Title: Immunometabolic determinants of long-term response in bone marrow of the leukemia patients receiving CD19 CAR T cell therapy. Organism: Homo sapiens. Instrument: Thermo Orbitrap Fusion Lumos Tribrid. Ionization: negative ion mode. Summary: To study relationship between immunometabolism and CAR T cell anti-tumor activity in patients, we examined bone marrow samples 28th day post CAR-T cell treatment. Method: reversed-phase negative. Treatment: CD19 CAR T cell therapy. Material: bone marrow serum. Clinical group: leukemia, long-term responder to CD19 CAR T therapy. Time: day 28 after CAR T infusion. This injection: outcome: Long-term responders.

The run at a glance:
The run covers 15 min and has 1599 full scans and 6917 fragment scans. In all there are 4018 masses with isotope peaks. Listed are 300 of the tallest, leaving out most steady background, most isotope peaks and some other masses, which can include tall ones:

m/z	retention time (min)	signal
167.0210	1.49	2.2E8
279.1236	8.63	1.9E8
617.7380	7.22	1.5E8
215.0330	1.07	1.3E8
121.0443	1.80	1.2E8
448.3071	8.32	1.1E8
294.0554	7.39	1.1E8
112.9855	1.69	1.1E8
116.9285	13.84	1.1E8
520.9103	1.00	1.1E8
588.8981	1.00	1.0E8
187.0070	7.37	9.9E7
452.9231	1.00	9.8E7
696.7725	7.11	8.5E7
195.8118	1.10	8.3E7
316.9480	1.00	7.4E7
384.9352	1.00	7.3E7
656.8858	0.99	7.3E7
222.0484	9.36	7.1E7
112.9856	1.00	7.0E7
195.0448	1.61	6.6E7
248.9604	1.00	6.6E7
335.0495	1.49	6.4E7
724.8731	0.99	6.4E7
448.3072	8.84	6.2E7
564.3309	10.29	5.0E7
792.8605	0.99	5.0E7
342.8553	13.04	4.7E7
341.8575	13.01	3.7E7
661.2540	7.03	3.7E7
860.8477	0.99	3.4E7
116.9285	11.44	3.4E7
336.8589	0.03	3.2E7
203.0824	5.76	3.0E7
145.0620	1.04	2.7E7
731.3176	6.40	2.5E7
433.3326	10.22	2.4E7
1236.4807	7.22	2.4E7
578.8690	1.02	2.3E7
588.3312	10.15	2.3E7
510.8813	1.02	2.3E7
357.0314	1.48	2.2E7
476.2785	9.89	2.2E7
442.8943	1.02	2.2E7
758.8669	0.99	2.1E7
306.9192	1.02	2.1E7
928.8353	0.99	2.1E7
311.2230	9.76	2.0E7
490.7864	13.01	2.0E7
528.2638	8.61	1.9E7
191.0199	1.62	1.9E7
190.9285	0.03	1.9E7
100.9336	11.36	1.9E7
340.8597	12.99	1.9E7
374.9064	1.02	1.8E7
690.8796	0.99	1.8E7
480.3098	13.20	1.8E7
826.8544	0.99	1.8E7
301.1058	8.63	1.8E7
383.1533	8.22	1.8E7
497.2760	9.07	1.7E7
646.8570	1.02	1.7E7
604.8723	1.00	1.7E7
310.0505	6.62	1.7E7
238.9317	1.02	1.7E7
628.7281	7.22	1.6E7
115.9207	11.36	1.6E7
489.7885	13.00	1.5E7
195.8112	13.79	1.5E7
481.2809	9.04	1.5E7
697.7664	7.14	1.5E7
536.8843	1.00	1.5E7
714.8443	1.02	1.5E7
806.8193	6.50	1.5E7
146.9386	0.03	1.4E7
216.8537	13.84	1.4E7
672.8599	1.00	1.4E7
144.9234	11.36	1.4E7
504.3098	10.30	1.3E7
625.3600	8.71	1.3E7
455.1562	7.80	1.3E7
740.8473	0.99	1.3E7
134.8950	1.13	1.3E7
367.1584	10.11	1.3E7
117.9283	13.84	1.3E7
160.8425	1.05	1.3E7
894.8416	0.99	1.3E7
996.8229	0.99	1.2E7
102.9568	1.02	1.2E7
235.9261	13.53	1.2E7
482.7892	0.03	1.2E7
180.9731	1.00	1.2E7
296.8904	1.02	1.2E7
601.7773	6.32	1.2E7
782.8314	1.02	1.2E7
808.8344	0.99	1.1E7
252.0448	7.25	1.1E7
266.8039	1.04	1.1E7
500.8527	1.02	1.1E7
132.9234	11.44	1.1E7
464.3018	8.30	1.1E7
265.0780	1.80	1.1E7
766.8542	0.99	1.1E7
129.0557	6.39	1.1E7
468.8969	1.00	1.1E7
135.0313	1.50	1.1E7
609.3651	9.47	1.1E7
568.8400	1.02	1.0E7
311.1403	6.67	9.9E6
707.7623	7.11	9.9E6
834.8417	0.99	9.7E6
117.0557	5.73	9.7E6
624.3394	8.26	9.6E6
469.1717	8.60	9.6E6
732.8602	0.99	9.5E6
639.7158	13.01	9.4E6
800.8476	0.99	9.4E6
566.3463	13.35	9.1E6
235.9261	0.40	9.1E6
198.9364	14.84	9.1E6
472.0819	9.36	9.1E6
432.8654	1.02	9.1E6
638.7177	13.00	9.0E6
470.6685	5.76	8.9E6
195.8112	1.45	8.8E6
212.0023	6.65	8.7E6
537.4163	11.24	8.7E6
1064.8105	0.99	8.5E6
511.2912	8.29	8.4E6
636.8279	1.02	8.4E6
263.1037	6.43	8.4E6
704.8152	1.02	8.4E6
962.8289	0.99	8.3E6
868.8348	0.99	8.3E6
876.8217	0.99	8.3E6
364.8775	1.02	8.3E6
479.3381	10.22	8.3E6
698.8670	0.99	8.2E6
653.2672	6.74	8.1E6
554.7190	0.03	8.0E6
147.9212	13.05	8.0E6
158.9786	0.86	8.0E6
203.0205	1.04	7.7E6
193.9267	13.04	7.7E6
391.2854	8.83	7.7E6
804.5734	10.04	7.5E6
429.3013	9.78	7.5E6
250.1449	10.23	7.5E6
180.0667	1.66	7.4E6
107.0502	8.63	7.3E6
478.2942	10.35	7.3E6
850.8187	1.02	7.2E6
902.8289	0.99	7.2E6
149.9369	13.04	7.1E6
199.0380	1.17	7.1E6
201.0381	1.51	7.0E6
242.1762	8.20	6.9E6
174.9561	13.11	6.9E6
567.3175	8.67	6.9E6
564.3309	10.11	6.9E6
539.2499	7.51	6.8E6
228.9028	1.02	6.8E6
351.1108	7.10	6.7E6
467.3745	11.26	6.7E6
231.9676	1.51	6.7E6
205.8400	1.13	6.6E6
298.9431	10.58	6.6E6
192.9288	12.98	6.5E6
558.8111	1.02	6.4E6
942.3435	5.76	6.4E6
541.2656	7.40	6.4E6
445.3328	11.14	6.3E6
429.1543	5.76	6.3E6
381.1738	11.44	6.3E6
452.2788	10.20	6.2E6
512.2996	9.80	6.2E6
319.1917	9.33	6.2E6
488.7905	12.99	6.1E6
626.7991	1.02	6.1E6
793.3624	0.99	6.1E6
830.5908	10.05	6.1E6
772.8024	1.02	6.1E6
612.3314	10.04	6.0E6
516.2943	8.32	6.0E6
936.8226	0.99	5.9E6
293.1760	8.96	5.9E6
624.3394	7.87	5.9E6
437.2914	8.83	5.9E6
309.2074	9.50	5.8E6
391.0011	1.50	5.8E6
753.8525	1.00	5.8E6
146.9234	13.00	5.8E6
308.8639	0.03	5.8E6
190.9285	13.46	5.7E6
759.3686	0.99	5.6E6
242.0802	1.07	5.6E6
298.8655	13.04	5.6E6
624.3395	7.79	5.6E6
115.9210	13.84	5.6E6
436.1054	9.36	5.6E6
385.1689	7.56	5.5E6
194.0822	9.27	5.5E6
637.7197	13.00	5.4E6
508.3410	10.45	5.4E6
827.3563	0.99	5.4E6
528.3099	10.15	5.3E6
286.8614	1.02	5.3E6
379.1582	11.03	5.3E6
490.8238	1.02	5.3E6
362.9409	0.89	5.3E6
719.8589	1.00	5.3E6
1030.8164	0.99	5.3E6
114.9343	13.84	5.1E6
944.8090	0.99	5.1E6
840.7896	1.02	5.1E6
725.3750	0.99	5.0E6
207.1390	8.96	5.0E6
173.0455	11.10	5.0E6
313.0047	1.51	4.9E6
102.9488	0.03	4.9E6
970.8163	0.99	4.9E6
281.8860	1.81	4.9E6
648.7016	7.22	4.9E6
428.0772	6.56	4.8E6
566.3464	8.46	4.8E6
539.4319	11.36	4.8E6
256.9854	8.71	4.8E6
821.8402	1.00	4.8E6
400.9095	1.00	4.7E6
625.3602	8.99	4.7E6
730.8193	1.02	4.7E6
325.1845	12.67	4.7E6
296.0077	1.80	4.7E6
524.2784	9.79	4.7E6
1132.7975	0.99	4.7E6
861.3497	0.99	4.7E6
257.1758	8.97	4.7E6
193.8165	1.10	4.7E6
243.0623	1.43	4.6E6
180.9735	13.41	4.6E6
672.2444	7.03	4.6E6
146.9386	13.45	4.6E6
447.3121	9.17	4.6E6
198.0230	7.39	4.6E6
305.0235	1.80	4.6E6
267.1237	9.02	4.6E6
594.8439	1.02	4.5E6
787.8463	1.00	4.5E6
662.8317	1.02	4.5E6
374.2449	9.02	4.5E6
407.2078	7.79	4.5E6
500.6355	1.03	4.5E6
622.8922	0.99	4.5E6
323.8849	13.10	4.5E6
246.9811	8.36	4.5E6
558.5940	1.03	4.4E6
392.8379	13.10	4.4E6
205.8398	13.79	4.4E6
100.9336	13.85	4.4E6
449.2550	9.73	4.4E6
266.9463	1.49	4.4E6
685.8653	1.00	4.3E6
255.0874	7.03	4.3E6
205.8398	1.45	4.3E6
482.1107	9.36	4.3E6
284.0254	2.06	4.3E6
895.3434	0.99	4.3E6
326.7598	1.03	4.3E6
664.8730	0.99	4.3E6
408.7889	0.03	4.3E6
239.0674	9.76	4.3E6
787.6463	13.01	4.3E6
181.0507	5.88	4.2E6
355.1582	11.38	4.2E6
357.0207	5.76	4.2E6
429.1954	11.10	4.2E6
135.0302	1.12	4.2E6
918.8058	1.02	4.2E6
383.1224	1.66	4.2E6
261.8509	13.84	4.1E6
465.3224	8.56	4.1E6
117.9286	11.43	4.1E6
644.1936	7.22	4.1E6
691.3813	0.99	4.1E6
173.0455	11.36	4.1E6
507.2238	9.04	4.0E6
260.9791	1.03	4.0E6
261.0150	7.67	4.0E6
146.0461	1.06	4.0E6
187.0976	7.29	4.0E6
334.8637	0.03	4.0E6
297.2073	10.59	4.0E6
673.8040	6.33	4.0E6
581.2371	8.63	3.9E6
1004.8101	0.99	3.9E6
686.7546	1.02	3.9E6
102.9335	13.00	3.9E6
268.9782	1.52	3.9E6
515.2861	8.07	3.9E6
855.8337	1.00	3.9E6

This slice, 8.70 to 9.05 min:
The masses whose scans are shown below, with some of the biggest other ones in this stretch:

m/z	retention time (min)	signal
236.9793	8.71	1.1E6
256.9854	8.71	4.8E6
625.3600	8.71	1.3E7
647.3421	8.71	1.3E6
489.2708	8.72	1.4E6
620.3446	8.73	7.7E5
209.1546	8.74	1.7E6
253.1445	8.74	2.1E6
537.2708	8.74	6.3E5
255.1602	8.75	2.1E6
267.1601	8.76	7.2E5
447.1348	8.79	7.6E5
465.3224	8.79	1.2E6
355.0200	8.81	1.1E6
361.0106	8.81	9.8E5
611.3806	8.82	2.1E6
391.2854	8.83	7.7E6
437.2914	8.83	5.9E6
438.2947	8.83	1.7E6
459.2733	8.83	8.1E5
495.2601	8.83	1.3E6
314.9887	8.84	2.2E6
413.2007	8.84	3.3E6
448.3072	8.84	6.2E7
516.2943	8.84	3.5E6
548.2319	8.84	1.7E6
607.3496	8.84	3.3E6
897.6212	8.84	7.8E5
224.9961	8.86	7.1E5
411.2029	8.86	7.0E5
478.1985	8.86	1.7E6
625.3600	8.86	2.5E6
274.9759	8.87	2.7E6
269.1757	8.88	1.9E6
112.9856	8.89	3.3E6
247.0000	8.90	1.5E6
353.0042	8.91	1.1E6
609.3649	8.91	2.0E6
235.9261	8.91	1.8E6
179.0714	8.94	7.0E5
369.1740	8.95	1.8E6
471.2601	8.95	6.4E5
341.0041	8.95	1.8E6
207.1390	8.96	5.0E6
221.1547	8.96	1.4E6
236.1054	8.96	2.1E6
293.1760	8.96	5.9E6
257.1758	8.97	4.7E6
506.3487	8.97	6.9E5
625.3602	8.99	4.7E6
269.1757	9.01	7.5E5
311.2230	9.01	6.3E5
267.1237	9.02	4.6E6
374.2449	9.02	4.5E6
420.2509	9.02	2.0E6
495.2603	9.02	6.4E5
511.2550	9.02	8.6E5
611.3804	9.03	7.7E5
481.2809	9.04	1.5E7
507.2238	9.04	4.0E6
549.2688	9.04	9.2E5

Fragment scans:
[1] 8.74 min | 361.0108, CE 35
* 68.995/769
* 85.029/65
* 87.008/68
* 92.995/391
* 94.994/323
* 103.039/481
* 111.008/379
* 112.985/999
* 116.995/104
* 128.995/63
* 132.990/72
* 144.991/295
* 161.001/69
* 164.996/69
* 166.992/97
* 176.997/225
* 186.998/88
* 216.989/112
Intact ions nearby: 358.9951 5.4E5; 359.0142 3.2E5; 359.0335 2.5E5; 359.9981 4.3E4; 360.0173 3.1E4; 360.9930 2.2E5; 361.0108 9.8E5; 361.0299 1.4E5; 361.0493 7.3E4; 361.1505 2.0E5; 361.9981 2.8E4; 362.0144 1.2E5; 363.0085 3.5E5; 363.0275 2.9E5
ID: Unassigned.

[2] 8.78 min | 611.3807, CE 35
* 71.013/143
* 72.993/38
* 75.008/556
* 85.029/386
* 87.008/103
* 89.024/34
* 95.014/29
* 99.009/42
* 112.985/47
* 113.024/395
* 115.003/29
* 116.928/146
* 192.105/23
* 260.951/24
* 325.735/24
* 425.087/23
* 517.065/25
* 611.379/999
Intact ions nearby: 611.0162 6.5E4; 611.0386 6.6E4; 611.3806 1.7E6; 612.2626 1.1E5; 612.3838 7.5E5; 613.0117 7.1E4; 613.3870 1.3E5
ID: C33H55O10-; most likely C33H56O10 as [M-H]-. No structure assigned.
Ranked candidates for C33H56O10 [M-H]-:
  cholestane-3,7,12,25-tetrol-3-glucuronide, CC(CCCC(C)(C)O)C1CCC2C3C(O)CC4CC(OC5OC(C(=O)O)C(O)C(O)C5O)CCC4(C)C3CC(O)C12C 16%
  not listed 84%
Peaks:
  71.013 = C3H3O2-
  72.993 = C2HO3-
  75.008 = C2H3O3-
  85.029 = C4H5O2-
  87.008 = C3H3O3-
  89.024 = C3H5O3-
  95.014 = C5H3O2-
  99.009 = C4H3O3-
  113.024 = C5H5O3-
  115.003 = C4H3O4-
  611.379 = C33H55O10- (precursor)

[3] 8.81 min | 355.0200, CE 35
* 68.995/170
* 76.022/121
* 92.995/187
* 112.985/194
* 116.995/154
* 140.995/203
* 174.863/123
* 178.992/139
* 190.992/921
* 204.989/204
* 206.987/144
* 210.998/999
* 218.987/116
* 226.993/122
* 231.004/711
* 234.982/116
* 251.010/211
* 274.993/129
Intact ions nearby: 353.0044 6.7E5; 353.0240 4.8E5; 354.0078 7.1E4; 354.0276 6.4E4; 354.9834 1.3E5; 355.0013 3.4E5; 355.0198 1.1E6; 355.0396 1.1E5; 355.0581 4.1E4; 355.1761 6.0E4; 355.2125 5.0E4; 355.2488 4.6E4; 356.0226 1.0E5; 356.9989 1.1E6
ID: Not annotated.

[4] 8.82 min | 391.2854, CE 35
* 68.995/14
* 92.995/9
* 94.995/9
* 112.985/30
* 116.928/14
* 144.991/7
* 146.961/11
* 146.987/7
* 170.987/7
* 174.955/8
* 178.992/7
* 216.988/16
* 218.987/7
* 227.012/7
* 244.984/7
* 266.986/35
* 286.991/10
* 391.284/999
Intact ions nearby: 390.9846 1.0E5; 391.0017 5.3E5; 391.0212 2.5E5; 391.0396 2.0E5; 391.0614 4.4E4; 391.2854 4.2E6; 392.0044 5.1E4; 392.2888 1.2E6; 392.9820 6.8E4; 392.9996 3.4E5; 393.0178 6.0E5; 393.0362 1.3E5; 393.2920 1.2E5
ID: Tentative composition C24H39O4-. This ion alone may not settle the call.

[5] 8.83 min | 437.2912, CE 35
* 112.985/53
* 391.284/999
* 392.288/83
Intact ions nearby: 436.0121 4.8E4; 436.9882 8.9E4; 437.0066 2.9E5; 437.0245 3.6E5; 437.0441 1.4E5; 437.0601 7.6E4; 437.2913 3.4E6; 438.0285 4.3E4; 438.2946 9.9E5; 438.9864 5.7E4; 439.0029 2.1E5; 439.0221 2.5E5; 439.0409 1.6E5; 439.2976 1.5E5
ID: Comes out with scan 4, and the two masses fit one molecule, C24H40O4, as [M-H]- there and [M+HCOO]- here. The ion is then C25H41O6-.
Peaks:
  391.284 = C24H39O4- (CH2O2 lost)

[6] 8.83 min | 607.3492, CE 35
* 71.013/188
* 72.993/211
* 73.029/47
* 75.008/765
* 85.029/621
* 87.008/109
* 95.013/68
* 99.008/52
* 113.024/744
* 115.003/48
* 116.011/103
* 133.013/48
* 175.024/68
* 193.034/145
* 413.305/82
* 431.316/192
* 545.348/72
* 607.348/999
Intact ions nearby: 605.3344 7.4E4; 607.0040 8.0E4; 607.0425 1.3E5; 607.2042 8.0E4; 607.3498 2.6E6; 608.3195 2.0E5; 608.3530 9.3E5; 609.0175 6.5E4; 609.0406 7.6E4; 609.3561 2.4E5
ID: C33H51O10-; most likely C33H52O10 as [M-H]-. No structure assigned.
Peaks:
  71.013 = C3H3O2-
  72.993 = C2HO3-
  73.029 = C3H5O2-
  75.008 = C2H3O3-
  85.029 = C4H5O2-
  87.008 = C3H3O3-
  95.013 = C5H3O2-
  99.008 = C4H3O3-
  113.024 = C5H5O3-
  115.003 = C4H3O4-
  133.013 = C4H5O5-
  175.024 = C6H7O6-
  193.034 = C6H9O7-
  431.316 = C27H43O4-
  607.348 = C33H51O10- (precursor)

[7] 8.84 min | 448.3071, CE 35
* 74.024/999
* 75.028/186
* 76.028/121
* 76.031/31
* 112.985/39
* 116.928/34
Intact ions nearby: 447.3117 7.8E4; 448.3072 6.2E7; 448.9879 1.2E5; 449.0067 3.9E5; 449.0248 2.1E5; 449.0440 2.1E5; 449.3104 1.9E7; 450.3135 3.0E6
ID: [M-H]- of C26H43NO5; probably Glycoursodeoxycholic acid, CC(CCC(=O)NCC(=O)O)C1CCC2C3C(O)CC4CC(O)CCC4(C)C3CCC12C or a near isomer.
Peaks:
  74.024 = C2H4NO2-

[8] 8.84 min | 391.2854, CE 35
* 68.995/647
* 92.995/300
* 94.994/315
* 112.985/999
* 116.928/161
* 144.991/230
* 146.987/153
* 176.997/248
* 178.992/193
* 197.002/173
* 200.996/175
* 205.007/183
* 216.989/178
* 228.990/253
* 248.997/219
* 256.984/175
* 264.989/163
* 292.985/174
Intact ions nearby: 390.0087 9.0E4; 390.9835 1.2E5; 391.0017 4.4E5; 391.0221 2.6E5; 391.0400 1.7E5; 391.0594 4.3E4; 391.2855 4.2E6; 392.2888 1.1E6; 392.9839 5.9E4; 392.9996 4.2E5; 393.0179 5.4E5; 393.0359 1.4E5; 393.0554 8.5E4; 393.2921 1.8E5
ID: Tentative composition C24H39O4-. This ion alone may not settle the call. Much of the strong signal is not assigned to this ion.

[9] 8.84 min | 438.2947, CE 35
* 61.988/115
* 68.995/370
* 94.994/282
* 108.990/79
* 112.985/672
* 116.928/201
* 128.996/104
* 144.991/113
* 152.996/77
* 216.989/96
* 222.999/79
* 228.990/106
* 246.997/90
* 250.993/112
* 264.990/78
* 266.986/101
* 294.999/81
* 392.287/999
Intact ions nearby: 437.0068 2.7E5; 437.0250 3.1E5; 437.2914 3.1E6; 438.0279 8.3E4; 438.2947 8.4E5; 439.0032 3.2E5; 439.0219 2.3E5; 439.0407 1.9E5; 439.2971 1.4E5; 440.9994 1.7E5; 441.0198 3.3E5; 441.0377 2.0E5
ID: The ion is C25H41O6-. The selected precursor is its M+1 isotope peak.

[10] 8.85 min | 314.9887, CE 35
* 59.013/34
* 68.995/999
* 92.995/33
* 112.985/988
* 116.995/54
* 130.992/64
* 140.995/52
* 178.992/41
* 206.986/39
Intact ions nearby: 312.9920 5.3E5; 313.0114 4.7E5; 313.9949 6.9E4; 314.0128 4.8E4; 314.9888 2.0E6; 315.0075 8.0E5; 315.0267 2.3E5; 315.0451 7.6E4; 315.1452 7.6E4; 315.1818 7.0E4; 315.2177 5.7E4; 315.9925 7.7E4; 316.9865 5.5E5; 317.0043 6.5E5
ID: Tentative composition C9H3F7NaO3-. This ion alone may not settle the call.
Peaks:
  112.985 = C2F3O2-
  130.992 = C3H2F2NaO2-

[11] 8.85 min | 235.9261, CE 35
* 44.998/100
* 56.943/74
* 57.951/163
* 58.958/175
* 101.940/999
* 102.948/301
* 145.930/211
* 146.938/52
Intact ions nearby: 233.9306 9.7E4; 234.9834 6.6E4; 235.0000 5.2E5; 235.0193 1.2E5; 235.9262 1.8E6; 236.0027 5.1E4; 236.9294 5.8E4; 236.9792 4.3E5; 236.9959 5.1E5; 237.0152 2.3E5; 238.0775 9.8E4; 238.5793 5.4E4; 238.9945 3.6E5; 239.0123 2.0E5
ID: Reads as inorganic or metal-containing ion.

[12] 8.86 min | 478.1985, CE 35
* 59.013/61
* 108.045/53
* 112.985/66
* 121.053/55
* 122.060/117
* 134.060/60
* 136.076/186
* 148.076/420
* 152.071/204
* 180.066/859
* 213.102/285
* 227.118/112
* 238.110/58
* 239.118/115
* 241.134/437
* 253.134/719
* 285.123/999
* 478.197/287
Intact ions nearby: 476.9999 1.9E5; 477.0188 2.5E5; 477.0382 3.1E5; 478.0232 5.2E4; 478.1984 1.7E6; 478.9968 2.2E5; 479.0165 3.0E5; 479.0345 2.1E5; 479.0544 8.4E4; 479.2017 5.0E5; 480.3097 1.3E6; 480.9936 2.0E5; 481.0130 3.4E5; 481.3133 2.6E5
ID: C26H28N3O6-; most likely C26H29N3O6 as [M-H]-. No structure assigned.
Ranked candidates for C26H29N3O6 [M-H]-:
  C=CC1=C(C)C(=Cc2[nH]c(Cc3[nH]c(C=O)c(C)c3CCC(=O)O)c(CCC(=O)O)c2C)NC1=O 11%
  C=CC1=C(C)C(=O)NC1=Cc1[nH]c(Cc2[nH]c(C=O)c(C)c2CCC(=O)O)c(CCC(=O)O)c1C 8%
  not listed 81%
Peaks:
  59.013 = C2H3O2-
  108.045 = C6H6NO-
  122.060 = C7H8NO-
  134.060 = C8H8NO-
  136.076 = C8H10NO-
  148.076 = C9H10NO-
  152.071 = C8H10NO2-
  180.066 = C9H10NO3-
  213.102 = C13H13N2O-
  227.118 = C14H15N2O-
  239.118 = C15H15N2O-
  241.134 = C15H17N2O-
  253.134 = C16H17N2O-
  285.123 = C16H17N2O3-
  478.197 = C26H28N3O6- (precursor)

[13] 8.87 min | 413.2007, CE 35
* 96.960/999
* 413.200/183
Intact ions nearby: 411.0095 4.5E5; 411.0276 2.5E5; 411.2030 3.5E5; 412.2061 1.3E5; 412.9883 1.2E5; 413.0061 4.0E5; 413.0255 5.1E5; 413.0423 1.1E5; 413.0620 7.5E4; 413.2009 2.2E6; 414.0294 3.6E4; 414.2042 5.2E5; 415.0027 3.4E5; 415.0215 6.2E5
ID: C21H33O6S-; most likely C21H34O6S as [M-H]-. No structure assigned. Class: Steroids and steroid derivatives.
Ranked candidates for C21H34O6S [M-H]-:
  CC(O)C1(O)CCC2C3CC=C4CC(OS(=O)(=O)O)CCC4(C)C3CCC21C 14%
  N-Palmitoyl Arginine, CC12CCC3C(CCC4CCCCC43C)C1CCC2=CC(O)(O)OS(=O)(=O)O 11%
  not listed 75%
Peaks:
  96.960 = HO4S-
  413.200 = C21H33O6S- (precursor)

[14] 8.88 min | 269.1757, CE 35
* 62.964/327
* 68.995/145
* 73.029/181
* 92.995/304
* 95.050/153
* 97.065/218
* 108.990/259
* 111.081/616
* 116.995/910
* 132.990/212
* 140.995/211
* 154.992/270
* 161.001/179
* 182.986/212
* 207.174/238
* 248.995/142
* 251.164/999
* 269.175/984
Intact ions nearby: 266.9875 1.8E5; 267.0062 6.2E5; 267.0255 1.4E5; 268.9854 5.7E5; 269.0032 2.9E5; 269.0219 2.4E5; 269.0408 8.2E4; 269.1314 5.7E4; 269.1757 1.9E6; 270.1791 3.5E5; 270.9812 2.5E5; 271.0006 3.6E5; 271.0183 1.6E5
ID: C15H25O4-; most likely C15H26O4 as [M-H]-. No structure assigned. Much of the strong signal is not assigned to this ion.

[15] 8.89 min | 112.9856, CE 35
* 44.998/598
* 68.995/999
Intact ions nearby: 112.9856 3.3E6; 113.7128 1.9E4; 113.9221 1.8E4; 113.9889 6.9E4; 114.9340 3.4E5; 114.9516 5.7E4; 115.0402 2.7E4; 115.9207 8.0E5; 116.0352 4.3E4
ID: [M-H]- of C2HF3O2, probably Trifluoroacetic acid, O=C(O)C(F)(F)F. Class: Carboxylic acids and derivatives.
Ranked candidates for C2HF3O2 [M-H]-:
  Trifluoroacetic acid, O=C(O)C(F)(F)F 81%
  not listed 19%
Peaks:
  68.995 = CF3- (CO2 lost)

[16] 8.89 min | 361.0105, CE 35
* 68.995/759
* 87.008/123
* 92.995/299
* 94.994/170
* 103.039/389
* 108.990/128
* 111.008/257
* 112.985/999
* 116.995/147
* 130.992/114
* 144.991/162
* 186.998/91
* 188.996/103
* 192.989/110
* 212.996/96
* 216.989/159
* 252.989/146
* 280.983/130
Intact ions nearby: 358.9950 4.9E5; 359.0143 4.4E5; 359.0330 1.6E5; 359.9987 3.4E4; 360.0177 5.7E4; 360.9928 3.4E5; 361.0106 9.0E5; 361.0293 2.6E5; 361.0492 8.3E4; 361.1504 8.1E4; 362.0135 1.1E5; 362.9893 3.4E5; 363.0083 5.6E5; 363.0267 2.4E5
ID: Not annotated.

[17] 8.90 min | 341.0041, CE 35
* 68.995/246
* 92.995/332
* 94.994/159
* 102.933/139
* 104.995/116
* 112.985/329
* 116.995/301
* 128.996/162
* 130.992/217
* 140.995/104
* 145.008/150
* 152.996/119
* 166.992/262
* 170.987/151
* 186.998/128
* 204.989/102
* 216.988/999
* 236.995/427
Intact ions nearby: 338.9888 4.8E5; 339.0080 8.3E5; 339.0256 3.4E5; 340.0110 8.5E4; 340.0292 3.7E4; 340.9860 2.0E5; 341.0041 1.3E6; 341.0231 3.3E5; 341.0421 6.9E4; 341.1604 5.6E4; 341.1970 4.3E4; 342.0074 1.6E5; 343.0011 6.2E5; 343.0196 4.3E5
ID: No annotation.

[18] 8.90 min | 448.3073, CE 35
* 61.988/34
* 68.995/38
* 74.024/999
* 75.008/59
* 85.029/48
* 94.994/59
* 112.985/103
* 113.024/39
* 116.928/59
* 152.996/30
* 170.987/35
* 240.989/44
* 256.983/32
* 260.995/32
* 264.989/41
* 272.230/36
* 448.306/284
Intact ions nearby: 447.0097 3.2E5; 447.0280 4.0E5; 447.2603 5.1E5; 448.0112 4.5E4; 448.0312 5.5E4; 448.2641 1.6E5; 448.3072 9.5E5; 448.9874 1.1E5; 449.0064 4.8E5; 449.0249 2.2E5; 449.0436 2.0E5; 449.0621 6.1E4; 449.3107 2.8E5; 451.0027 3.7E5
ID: C26H42NO5-; most likely C26H43NO5 as [M-H]-. No structure assigned. Class: Steroids and steroid derivatives. The spectrum may be mixed.
Ranked candidates for C26H43NO5 [M-H]-:
  glycodeoxycholic acid, CC(CCC(=O)NCC(=O)O)C1CCC2C3CCC4CC(O)CCC4(C)C3CC(O)C12C 27%
  Glycoursodeoxycholic acid, CC(CCC(=O)NCC(=O)O)C1CCC2C3C(O)CC4CC(O)CCC4(C)C3CCC12C 15%
  Glycohyodeoxycholic acid, CC(CCC(=O)NCC(=O)O)C1CCC2C3CC(O)C4CC(O)CCC4(C)C3CCC12C 14%
  not listed 44%
Peaks:
  74.024 = C2H4NO2-
  75.008 = C2H3O3-
  85.029 = C4H5O2-
  448.306 = C26H42NO5- (precursor)

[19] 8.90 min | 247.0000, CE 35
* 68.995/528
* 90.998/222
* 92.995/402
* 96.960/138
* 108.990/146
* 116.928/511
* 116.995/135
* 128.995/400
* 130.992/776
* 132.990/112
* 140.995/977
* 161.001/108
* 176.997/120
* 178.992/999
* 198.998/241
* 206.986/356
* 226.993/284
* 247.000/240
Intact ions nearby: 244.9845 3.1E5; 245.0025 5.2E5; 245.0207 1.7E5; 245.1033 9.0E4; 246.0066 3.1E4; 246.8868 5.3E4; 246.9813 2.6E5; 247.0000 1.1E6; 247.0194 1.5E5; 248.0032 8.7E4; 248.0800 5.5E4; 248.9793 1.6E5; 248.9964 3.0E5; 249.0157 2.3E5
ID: C8H2F7O-; most likely C8H3F7O as [M-H]-. No structure assigned.
Ranked candidates for C8H3F7O [M-H]-:
  4-fluoro-3,5-bis(trifluoromethyl)phenol, Oc1cc(C(F)(F)F)c(F)c(C(F)(F)F)c1 10%
  2-fluoro-3,5-bis(trifluoromethyl)phenol, Oc1cc(C(F)(F)F)cc(C(F)(F)F)c1F 8%
  3-fluoro-4,5-bis(trifluoromethyl)phenol, Oc1cc(F)c(C(F)(F)F)c(C(F)(F)F)c1 7%
  2-fluoro-3,4-bis(trifluoromethyl)phenol, Oc1ccc(C(F)(F)F)c(C(F)(F)F)c1F 4%
  3-fluoro-2,5-bis(trifluoromethyl)phenol, Oc1cc(C(F)(F)F)cc(F)c1C(F)(F)F 4%
  not listed 67%
Peaks:
  68.995 = CF3-
  92.995 = C3F3-
  108.990 = C3F3O-
  116.995 = C5F3-
  132.990 = C5F3O-
  140.995 = C4HF4O-
  161.001 = C7HF4- (CHF3O lost)
  176.997 = C7HF4O- (CHF3 lost)
  226.993 = C8HF6O- (HF lost)
  247.000 = C8H2F7O- (precursor)

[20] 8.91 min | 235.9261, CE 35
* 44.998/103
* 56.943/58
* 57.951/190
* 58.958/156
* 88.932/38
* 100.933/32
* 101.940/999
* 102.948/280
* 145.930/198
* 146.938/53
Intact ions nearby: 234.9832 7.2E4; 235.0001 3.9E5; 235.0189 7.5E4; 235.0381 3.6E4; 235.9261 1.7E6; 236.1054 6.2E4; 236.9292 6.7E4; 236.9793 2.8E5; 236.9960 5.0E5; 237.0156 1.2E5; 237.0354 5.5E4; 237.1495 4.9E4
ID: Reads as inorganic or metal-containing ion.

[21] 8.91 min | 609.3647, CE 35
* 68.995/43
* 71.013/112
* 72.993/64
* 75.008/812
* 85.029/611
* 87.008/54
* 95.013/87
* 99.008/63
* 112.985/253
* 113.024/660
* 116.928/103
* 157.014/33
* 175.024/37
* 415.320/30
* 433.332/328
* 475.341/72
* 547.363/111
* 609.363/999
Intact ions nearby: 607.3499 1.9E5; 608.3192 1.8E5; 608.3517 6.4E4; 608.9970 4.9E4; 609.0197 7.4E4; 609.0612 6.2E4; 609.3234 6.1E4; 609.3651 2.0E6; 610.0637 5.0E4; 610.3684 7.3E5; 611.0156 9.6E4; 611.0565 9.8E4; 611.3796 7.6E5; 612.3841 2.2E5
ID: C33H53O10-; most likely C33H54O10 as [M-H]-. No structure assigned.
Ranked candidates for C33H54O10 [M-H]-:
  CCC1C(O)C2C3CCC(C(C)CCC(=O)O)C3(C)CCC2C2(C)CCC(OC3OC(C(=O)O)C(O)C(O)C3O)CC12C 19%
  CC(CCCC(C)C1CCC2C3C(O)CC4CC(OC5OC(C(=O)O)C(O)C(O)C5O)CCC4(C)C3CCC12C)C(=O)O (in silico) 5%
  not listed 76%
Peaks:
  71.013 = C3H3O2-
  72.993 = C2HO3-
  75.008 = C2H3O3-
  85.029 = C4H5O2-
  87.008 = C3H3O3-
  95.013 = C5H3O2-
  99.008 = C4H3O3-
  113.024 = C5H5O3-
  157.014 = C6H5O5-
  175.024 = C6H7O6-
  475.341 = C29H47O5-
  609.363 = C33H53O10- (precursor)

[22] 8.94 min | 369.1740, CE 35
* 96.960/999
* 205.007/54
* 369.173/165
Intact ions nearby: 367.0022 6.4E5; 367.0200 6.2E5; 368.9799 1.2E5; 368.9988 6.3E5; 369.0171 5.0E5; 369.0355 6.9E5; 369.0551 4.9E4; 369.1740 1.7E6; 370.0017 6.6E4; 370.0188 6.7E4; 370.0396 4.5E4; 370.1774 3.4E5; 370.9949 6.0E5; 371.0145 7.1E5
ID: Tentatively epiandrosterone sulfate, CC12CCC3C(CCC4CC(OS(=O)(=O)O)CCC43C)C1CCC2=O (C19H30O5S, [M-H]-). Class: Steroids and steroid derivatives. A better scan would help confirm this. The spectrum may be mixed.
Ranked candidates for C19H30O5S [M-H]-:
  epiandrosterone sulfate, CC12CCC3C(CCC4CC(OS(=O)(=O)O)CCC43C)C1CCC2=O 60%
  4-androsten-3beta,17beta-diol 17-sulfate, CC12CCC(O)C=C1CCC1C2CCC2(C)C(OS(=O)(=O)O)CCC12 6%
  CC12CCCCC1=CCC1C2CCC2(C(O)OS(=O)(=O)O)CCCC12 5%
  not listed 29%
Peaks:
  96.960 = HO4S-
  369.173 = C19H29O5S- (precursor)

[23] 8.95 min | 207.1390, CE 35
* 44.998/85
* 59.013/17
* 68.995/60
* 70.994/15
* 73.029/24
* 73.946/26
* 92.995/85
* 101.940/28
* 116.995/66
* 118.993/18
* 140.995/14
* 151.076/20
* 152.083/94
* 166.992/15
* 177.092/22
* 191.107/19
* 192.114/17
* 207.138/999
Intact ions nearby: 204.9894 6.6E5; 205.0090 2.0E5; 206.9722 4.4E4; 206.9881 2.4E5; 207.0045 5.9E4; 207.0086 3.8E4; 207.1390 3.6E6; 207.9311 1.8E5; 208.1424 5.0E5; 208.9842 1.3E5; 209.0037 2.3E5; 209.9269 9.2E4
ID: C13H19O2-; most likely C13H20O2 as [M-H]-. No structure assigned.

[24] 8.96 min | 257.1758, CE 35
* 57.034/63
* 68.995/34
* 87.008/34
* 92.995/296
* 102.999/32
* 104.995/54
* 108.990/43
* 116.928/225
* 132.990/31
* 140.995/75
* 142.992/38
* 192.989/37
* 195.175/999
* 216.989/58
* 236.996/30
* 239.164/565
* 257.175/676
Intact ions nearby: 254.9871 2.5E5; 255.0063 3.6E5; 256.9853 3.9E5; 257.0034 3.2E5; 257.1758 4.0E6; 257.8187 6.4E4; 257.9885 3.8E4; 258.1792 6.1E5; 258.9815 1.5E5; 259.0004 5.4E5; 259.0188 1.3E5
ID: C14H25O4-; most likely C14H26O4 as [M-H]-. No structure assigned.
Peaks:
  57.034 = C3H5O-
  195.175 = C13H23O- (CH2O3 lost)
  239.164 = C14H23O3- (H2O lost)
  257.175 = C14H25O4- (precursor)

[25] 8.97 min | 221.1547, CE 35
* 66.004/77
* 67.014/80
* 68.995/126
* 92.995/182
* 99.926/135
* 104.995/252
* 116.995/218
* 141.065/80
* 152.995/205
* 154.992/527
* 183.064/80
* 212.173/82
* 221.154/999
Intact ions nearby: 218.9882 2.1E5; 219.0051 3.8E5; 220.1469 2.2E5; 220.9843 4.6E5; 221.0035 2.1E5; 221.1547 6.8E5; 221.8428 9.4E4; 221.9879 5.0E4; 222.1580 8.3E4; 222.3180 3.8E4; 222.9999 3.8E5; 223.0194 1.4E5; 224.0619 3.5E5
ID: The ion is C14H21O2-. Possibly formed in the source. Much of the strong signal is not assigned to this ion. The spectrum may be mixed.

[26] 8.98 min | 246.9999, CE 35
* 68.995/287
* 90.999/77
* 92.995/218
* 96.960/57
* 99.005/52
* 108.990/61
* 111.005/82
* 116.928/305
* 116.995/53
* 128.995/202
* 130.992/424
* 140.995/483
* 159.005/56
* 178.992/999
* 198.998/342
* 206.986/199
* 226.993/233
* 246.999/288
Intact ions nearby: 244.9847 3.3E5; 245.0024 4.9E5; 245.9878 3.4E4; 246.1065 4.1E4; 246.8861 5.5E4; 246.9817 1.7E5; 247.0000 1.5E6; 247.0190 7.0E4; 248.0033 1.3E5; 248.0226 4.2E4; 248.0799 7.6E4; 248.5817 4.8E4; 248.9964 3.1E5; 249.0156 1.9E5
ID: C8H2F7O-; most likely C8H3F7O as [M-H]-. No structure assigned.
Ranked candidates for C8H3F7O [M-H]-:
  4-fluoro-3,5-bis(trifluoromethyl)phenol, Oc1cc(C(F)(F)F)c(F)c(C(F)(F)F)c1 10%
  2-fluoro-3,5-bis(trifluoromethyl)phenol, Oc1cc(C(F)(F)F)cc(C(F)(F)F)c1F 8%
  3-fluoro-4,5-bis(trifluoromethyl)phenol, Oc1cc(F)c(C(F)(F)F)c(C(F)(F)F)c1 7%
  2-fluoro-3,4-bis(trifluoromethyl)phenol, Oc1ccc(C(F)(F)F)c(C(F)(F)F)c1F 4%
  3-fluoro-2,5-bis(trifluoromethyl)phenol, Oc1cc(C(F)(F)F)cc(F)c1C(F)(F)F 4%
  not listed 67%
Peaks:
  68.995 = CF3-
  92.995 = C3F3-
  99.005 = C5HF2-
  108.990 = C3F3O-
  116.995 = C5F3-
  226.993 = C8HF6O- (HF lost)
  246.999 = C8H2F7O- (precursor)

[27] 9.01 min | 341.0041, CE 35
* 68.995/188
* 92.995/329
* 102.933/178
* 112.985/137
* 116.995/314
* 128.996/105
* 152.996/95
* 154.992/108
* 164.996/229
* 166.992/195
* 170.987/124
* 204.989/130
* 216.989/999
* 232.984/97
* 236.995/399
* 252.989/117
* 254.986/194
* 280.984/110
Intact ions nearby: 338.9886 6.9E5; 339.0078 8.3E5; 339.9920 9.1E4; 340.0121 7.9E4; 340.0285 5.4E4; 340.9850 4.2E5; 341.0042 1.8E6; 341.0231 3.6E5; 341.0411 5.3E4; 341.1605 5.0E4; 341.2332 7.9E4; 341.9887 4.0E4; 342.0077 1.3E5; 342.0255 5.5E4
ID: Unknown.

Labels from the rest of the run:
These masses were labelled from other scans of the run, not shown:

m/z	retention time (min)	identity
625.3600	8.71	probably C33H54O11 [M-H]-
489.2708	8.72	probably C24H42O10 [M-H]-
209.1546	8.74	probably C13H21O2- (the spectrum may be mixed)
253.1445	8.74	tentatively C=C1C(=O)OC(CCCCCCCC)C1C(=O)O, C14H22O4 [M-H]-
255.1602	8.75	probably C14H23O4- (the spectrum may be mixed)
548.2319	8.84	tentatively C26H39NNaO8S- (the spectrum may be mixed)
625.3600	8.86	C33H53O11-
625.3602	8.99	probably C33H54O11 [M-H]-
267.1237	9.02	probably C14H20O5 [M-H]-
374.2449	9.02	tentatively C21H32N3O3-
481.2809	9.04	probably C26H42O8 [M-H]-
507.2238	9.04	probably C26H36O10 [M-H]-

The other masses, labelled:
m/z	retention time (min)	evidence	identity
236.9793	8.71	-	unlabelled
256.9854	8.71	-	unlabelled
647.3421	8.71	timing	probably [M+Na-2H]- of the molecule that gives 625.3600 (C33H54O11)
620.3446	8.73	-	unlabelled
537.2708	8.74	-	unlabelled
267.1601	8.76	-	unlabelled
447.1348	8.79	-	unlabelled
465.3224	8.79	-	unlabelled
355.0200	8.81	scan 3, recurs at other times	unlabelled (perhaps background, or a peak's tail)
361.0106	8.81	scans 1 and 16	unlabelled
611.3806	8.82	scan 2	probably C33H56O10 [M-H]-
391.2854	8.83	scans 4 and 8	tentatively C24H39O4-, which with 437.2914 and 459.2733 fits [M-H]- of C24H40O4
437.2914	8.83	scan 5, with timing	probably [M+HCOO]- of the molecule that gives 391.2854 (tentatively C24H40O4)
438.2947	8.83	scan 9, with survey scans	probably an isotope peak of 437.2914
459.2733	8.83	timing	probably [M-H+HCOONa]- of the molecule that gives 391.2854 (tentatively C24H40O4)
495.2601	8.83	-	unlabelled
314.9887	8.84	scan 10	tentatively C9H3F7NaO3-
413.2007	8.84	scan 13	probably C21H34O6S [M-H]-
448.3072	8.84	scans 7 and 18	likely Glycoursodeoxycholic acid or an isomer, C26H43NO5 [M-H]-
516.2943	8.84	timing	probably [M-H+HCOONa]- of the molecule that gives 448.3072 (likely Glycoursodeoxycholic acid or an isomer)
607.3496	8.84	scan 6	probably C33H52O10 [M-H]-
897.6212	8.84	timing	probably [2M-H]- of the molecule that gives 448.3072 (likely Glycoursodeoxycholic acid or an isomer)
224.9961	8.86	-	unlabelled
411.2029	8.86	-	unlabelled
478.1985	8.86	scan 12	probably C26H29N3O6 [M-H]-
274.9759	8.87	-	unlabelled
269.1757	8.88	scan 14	probably C15H26O4 [M-H]- (the spectrum may be mixed)
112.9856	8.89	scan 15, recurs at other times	likely Trifluoroacetic acid, C2HF3O2 [M-H]-, usually a lab contaminant (perhaps background, or a peak's tail)
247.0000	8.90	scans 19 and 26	probably C8H3F7O [M-H]-
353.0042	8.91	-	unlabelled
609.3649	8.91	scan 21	probably C33H54O10 [M-H]-
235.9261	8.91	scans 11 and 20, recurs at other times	probably an inorganic or metal-containing ion (perhaps background, or a peak's tail)
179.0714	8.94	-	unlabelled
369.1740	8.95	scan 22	tentatively epiandrosterone sulfate, C19H30O5S [M-H]- (the spectrum may be mixed)
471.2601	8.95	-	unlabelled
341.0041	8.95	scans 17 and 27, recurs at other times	unlabelled (perhaps background, or a peak's tail)
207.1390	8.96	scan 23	probably C13H20O2 [M-H]-
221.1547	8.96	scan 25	probably C14H21O2- (the spectrum may be mixed)
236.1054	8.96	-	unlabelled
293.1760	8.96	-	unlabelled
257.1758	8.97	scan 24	probably C14H26O4 [M-H]-
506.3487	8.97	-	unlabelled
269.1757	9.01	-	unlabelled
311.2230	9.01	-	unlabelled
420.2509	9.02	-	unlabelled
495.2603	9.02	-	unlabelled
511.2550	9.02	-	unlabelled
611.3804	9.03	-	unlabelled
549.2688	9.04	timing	probably [M-H+HCOONa]- of the molecule that gives 481.2809 (C26H42O8)

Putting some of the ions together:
- At 8.71 min, 2 masses probably come from one molecule, C33H54O11: 625.3600 [M-H]- and 647.3421 [M+Na-2H]-.
- At 8.83 min, 3 masses probably come from one molecule, C24H40O4: 391.2854 [M-H]-, 437.2914 [M+HCOO]- and 459.2733 [M-H+HCOONa]-.
- At 8.84 min, 3 masses probably come from one molecule, likely Glycoursodeoxycholic acid or an isomer (C26H43NO5): 448.3072 [M-H]-, 516.2943 [M-H+HCOONa]- and 897.6212 [2M-H]-.
- At 9.04 min, 2 masses probably come from one molecule, C26H42O8: 481.2809 [M-H]- and 549.2688 [M-H+HCOONa]-.